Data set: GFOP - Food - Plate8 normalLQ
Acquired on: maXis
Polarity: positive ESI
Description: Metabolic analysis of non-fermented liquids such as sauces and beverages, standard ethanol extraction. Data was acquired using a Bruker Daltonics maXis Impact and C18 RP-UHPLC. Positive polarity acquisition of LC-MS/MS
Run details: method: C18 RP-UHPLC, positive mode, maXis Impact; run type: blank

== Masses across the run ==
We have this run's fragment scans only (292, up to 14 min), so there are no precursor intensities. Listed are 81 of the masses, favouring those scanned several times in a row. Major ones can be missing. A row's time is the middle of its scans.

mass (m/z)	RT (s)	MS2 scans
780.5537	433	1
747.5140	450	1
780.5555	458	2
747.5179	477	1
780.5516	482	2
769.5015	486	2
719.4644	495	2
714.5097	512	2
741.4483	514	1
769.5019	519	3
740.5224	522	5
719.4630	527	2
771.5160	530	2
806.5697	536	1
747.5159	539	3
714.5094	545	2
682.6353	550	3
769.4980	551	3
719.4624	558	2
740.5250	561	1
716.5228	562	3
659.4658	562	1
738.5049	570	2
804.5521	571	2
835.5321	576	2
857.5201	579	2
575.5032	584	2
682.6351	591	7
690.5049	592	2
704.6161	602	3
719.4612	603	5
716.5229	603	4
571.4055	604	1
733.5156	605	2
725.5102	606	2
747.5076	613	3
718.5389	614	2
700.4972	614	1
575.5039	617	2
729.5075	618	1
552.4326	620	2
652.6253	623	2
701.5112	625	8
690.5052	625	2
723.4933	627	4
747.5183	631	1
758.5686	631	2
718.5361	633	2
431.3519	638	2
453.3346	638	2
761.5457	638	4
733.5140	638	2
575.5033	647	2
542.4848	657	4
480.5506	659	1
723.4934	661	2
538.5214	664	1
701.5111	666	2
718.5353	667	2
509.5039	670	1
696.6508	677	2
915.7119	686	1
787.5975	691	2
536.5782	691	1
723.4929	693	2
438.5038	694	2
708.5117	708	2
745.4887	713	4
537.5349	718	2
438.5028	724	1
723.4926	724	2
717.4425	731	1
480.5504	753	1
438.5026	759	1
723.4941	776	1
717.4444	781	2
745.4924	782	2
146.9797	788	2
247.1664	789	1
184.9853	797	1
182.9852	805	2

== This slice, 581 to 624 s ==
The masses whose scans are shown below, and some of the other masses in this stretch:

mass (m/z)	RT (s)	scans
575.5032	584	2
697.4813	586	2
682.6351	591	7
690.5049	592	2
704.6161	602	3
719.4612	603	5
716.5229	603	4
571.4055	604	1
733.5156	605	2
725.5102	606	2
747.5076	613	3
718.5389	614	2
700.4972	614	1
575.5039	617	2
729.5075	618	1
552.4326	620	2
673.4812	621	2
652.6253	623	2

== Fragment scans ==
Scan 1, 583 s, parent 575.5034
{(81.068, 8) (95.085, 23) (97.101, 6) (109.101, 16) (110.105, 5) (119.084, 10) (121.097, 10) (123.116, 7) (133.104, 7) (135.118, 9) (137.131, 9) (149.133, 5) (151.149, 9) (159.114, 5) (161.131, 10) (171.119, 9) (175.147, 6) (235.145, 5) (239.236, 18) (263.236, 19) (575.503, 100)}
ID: Ion C37H67O4+, likely [M+H-H2O]+ of C37H68O5; structure open. Likely class: Glycerolipids.
Peaks:
- 95.085 C7H11+
- 97.101 C7H13+
- 109.101 C8H13+
- 119.084 C9H11+
- 123.116 C9H15+
- 137.131 C10H17+
- 149.133 C11H17+
- 151.149 C11H19+
- 175.147 C13H19+
- 239.236 C16H31O+

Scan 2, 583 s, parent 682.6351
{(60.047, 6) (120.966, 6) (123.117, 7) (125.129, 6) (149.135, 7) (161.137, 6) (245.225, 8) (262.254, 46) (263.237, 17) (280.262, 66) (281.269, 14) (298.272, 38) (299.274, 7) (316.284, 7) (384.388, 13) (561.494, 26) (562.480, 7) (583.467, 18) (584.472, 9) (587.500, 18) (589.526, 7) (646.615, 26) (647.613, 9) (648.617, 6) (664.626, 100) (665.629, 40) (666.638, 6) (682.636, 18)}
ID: Ion C42H84NO5+, likely [M+H]+ of C42H83NO5; structure open. Likely class: Sphingolipids. A better scan would help confirm this.
Peaks:
- 123.117 C9H15+
- 245.225 C18H29+
- 262.254 C18H32N+
- 280.262 C18H34NO+
- 298.272 C18H36NO2+
- 316.284 C18H38NO3+
- 646.615 C42H80NO3+ (2 H2O lost)
- 664.626 C42H82NO4+ (H2O lost)
- 682.636 precursor

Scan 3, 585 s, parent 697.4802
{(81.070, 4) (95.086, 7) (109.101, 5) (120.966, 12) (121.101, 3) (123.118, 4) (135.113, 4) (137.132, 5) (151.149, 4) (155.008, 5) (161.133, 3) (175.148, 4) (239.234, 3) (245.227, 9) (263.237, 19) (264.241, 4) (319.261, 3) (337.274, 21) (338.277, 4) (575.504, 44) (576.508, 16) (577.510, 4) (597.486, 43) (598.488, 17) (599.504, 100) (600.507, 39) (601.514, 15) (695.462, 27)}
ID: Ion C39H70O8P+, likely [M+H]+ of C39H69O8P; structure open. Likely class: Glycerophospholipids.
Peaks:
- 95.086 C7H11+
- 109.101 C8H13+
- 137.132 C10H17+
- 245.227 C18H29+
- 337.274 C21H37O3+
- 597.486 C39H65O4+
- 599.504 C39H67O4+ (H3PO4 lost)
- 601.514 C39H69O4+ (HO4P lost)

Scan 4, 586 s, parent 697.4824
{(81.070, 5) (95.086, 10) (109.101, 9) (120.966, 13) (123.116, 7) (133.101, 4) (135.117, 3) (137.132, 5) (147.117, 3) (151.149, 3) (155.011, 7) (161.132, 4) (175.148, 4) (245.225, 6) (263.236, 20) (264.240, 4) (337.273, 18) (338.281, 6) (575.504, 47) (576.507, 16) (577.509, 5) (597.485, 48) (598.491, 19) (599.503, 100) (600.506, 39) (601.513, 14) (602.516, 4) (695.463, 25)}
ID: Ion C39H70O8P+, likely [M+H]+ of C39H69O8P; structure open. Likely class: Glycerophospholipids.
Peaks:
- 81.070 C6H9+
- 95.086 C7H11+
- 109.101 C8H13+
- 123.116 C9H15+
- 137.132 C10H17+
- 155.011 C3H8O5P+
- 161.132 C12H17+
- 175.148 C13H19+
- 245.225 C18H29+
- 337.273 C21H37O3+
- 597.485 C39H65O4+
- 599.503 C39H67O4+ (H3PO4 lost)

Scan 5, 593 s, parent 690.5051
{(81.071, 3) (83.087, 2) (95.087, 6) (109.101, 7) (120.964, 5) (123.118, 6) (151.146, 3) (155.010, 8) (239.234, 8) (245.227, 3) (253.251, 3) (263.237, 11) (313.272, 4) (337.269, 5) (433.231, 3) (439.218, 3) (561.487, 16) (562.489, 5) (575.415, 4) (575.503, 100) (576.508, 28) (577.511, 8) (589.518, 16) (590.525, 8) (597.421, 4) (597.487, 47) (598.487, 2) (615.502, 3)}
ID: Composition C37H73NO8P+; not identified further. Likely class: Glycerophospholipids.
Peaks:
- 109.101 C8H13+
- 155.010 C3H8O5P+
- 561.487 C36H65O4+
- 590.525 C34H73NO4P+ (C3O4 lost)

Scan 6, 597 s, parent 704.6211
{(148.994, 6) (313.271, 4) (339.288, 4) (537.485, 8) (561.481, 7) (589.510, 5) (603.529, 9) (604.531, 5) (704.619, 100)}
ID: Likely the lipid Cer 42:1;O4 (C42H83NO5, [M+Na]+). This ion alone may not settle the call.
Peaks:
- 313.271 C19H37O3+
- 561.481 C34H66NaO4+
- 603.529 C37H72NaO4+
- 704.619 precursor

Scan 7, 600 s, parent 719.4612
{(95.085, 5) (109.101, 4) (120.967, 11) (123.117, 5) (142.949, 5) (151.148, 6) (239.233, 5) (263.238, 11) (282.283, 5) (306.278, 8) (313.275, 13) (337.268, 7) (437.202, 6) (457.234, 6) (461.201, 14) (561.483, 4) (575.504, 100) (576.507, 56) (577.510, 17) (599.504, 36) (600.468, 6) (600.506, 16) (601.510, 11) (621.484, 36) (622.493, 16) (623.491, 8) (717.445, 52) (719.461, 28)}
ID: Tentative composition C39H69NaO8P+.

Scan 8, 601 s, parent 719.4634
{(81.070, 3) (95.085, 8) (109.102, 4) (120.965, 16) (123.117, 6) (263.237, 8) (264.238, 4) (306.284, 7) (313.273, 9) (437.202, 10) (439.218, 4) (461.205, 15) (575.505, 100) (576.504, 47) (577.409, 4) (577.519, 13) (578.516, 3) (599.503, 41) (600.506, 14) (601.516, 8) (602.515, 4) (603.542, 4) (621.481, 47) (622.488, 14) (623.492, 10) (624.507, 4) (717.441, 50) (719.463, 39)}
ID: Tentative composition C39H69NaO8P+.
Peaks:
- 95.085 C7H11+
- 109.102 C8H13+
- 123.117 C9H15+
- 313.273 C19H37O3+
- 437.202 C21H35NaO6P+
- 439.218 C21H37NaO6P+
- 461.205 C23H35NaO6P+
- 577.519 C37H69O4+
- 599.503 C37H68NaO4+
- 621.481 C39H66NaO4+ (H3PO4 lost)
- 622.488 C39H67NaO4+•
- 719.463 precursor

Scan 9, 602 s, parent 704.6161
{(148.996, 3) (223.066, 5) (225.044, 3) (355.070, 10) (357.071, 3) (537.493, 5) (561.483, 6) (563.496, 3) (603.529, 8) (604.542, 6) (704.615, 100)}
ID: Composition C42H83NNaO5+; not identified further. This ion alone may not settle the call.

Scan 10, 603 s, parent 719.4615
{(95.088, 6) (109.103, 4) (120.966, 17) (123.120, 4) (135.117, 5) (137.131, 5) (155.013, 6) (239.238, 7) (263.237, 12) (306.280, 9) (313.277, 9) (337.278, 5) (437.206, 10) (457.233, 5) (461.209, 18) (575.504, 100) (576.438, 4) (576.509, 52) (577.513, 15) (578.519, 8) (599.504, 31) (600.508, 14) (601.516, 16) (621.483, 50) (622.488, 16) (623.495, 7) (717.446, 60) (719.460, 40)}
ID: Tentative composition C39H69NaO8P+.
Peaks:
- 135.117 C10H15+
- 621.483 C39H66NaO4+ (H3PO4 lost)
- 719.460 precursor

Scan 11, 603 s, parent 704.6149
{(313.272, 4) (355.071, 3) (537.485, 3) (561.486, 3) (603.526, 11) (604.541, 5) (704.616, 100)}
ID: Tentative composition C42H83NNaO5+. This ion alone may not settle the call.
Peaks:
- 313.272 C19H37O3+
- 561.486 C34H66NaO4+
- 704.616 precursor

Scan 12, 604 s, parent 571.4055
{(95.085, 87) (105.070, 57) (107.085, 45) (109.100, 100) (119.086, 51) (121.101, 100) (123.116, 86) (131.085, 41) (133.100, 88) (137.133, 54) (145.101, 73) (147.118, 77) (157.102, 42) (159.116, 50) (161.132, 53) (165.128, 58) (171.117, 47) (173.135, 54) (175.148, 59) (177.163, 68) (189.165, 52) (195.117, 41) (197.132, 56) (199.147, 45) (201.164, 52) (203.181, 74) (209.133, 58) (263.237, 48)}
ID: Small ions: 171.117 C13H15+, 165.128 C11H17O+, 161.132 C12H17+, 159.116 C12H15+, 145.101 C11H13+, 133.100 C10H13+, 131.085 C10H11+, 123.116 C9H15+, 121.101 C9H13+, 119.086 C9H11+, 109.100 C8H13+, 107.085 C8H11+, 105.070 C8H9+, 95.085 C7H11+. Formula: undetermined. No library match.

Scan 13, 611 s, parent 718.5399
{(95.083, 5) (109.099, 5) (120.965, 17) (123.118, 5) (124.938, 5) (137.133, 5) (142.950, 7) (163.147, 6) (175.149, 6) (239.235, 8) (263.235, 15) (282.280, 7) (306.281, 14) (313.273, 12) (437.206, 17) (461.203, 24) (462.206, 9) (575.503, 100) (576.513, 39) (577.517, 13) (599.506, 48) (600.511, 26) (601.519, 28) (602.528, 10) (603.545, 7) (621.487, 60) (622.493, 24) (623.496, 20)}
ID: Tentative composition C39H77NO8P+.
Peaks:
- 163.147 C12H19+
- 175.149 C13H19+
- 239.235 C16H31O+
- 313.273 C19H37O3+
- 600.511 C35H71NO4P+
- 602.528 C35H73NO4P+
- 603.545 C36H76O4P+
- 623.496 C34H72O7P+ (C5H5NO lost)

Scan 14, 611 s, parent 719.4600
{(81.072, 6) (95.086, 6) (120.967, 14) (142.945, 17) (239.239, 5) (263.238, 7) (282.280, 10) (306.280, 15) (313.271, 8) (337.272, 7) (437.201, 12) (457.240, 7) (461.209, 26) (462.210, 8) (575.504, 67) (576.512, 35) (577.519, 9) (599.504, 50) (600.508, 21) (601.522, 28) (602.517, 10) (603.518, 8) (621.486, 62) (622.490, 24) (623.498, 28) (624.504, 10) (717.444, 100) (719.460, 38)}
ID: Composition C39H69NaO8P+; not identified further.

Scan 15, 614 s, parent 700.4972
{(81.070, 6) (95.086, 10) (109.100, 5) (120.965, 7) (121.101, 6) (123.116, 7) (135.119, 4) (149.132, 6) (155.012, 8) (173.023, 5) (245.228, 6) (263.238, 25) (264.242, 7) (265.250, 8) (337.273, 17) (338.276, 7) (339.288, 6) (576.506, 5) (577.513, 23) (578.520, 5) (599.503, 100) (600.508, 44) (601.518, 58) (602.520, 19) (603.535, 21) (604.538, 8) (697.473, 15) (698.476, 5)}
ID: Small ions: 149.132 C11H17+, 123.116 C9H15+, 121.101 C9H13+, 95.086 C7H11+, 81.070 C6H9+. Formula: undetermined. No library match.

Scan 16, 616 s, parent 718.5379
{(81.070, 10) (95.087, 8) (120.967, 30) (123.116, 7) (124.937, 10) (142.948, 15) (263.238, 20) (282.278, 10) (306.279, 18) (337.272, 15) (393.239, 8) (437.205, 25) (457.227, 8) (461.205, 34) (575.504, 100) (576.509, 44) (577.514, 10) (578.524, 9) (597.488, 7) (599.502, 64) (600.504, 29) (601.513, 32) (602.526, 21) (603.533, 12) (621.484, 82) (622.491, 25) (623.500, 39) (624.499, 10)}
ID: Tentative composition C39H77NO8P+.
Peaks:
- 81.070 C6H9+
- 123.116 C9H15+
- 282.278 C18H36NO+
- 306.279 C20H36NO+
- 337.272 C21H37O3+
- 578.524 C33H73NO4P+
- 602.526 C35H73NO4P+
- 621.484 C34H70O7P+ (C5H7NO lost)
- 623.500 C34H72O7P+ (C5H5NO lost)

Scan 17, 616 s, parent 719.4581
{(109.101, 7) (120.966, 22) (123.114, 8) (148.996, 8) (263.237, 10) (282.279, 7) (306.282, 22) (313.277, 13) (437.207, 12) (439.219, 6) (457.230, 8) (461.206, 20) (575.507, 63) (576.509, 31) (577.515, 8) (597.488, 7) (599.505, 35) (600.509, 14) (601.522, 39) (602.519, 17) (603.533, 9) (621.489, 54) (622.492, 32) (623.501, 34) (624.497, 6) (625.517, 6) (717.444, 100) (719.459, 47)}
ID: Composition C39H69NaO8P+; not identified further.

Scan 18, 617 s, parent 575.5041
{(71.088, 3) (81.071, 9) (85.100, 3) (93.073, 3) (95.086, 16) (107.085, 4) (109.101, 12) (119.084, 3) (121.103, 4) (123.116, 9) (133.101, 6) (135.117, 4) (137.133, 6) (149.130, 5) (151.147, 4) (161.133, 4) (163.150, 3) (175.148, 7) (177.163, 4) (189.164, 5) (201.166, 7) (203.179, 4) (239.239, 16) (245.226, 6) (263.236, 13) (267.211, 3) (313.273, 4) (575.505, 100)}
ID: Composition C37H67O4+; not identified further. Likely class: Glycerolipids.
Peaks:
- 95.086 C7H11+
- 107.085 C8H11+
- 109.101 C8H13+
- 119.084 C9H11+
- 123.116 C9H15+
- 133.101 C10H13+
- 135.117 C10H15+
- 151.147 C11H19+
- 161.133 C12H17+
- 175.148 C13H19+
- 177.163 C13H21+
- 189.164 C14H21+
- 203.179 C15H23+
- 245.226 C18H29+
- 267.211 C20H27+
- 313.273 C19H37O3+

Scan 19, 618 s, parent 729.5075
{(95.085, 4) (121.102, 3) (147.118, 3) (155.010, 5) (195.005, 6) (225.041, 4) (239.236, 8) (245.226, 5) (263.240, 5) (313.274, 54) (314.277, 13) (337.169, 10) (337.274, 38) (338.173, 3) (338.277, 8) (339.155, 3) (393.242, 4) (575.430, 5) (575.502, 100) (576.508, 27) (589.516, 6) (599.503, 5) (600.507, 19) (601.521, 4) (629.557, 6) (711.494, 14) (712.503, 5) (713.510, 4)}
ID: Tentative composition C40H74O9P+. Likely class: Glycerophospholipids.
Peaks:
- 95.085 C7H11+
- 155.010 C3H8O5P+
- 195.005 C5H8O6P+
- 239.236 C16H31O+
- 245.226 C18H29+
- 313.274 C19H37O3+
- 337.274 C21H37O3+
- 575.430 C35H59O6+
- 589.516 C38H69O4+
- 599.503 C39H67O4+
- 600.507 C39H68O4+•
- 601.521 C39H69O4+
- 711.494 C40H72O8P+ (H2O lost)

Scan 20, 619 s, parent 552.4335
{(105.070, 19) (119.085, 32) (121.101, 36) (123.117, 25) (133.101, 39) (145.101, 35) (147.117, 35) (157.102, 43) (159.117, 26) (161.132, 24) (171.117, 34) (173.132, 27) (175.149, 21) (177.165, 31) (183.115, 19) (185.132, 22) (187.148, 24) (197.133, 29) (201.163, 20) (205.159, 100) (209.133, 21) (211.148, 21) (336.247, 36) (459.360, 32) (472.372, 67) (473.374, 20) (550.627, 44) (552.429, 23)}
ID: Small ions: 173.132 C13H17+, 171.117 C13H15+, 161.132 C12H17+, 159.117 C12H15+, 157.102 C12H13+, 147.117 C11H15+, 145.101 C11H13+, 133.101 C10H13+, 123.117 C9H15+, 121.101 C9H13+, 119.085 C9H11+, 105.070 C8H9+. Formula: undetermined. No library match.

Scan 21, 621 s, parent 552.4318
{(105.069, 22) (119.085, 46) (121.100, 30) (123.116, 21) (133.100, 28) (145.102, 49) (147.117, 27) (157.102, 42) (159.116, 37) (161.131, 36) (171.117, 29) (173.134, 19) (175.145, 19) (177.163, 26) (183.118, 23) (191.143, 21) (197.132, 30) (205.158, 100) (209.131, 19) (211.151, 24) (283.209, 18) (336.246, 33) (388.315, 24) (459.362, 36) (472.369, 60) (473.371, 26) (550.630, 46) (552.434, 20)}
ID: Small ions: 159.116 C12H15+, 157.102 C12H13+, 147.117 C11H15+, 145.102 C11H13+, 133.100 C10H13+, 123.116 C9H15+, 119.085 C9H11+, 105.069 C8H9+. Formula: undetermined. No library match.

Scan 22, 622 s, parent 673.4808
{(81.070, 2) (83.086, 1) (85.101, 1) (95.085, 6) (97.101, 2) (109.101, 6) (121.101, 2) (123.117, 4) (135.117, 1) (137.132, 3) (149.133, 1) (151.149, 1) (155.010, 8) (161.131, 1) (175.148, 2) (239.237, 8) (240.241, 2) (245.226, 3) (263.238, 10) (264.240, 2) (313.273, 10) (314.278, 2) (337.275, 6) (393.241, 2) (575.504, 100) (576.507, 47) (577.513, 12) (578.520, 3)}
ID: Ion C37H70O8P+, likely [M+H]+ of C37H69O8P; structure open. Likely class: Glycerophospholipids.
Peaks:
- 95.085 C7H11+
- 109.101 C8H13+
- 123.117 C9H15+
- 155.010 C3H8O5P+
- 239.237 C16H31O+
- 313.273 C19H37O3+
- 337.275 C21H37O3+

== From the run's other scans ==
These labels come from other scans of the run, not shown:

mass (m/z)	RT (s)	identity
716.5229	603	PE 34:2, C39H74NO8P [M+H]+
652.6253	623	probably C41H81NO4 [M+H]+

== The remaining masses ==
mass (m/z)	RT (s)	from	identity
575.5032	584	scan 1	probably C37H68O5 [M+H-H2O]+
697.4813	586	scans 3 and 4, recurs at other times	probably C39H69O8P [M+H]+ (perhaps background, or a peak's tail)
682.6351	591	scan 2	probably C42H83NO5 [M+H]+
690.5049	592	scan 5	C37H73NO8P+
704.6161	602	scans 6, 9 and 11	likely Cer 42:1;O4, C42H83NO5 [M+Na]+
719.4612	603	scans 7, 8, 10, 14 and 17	tentatively C39H69NaO8P+
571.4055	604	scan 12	unlabelled
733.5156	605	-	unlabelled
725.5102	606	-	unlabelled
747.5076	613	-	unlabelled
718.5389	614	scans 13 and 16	tentatively C39H77NO8P+
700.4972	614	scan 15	unlabelled
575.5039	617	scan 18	C37H67O4+
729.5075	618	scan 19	tentatively C40H74O9P+
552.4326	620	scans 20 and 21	unlabelled
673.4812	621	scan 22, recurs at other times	probably C37H69O8P [M+H]+ (perhaps background, or a peak's tail)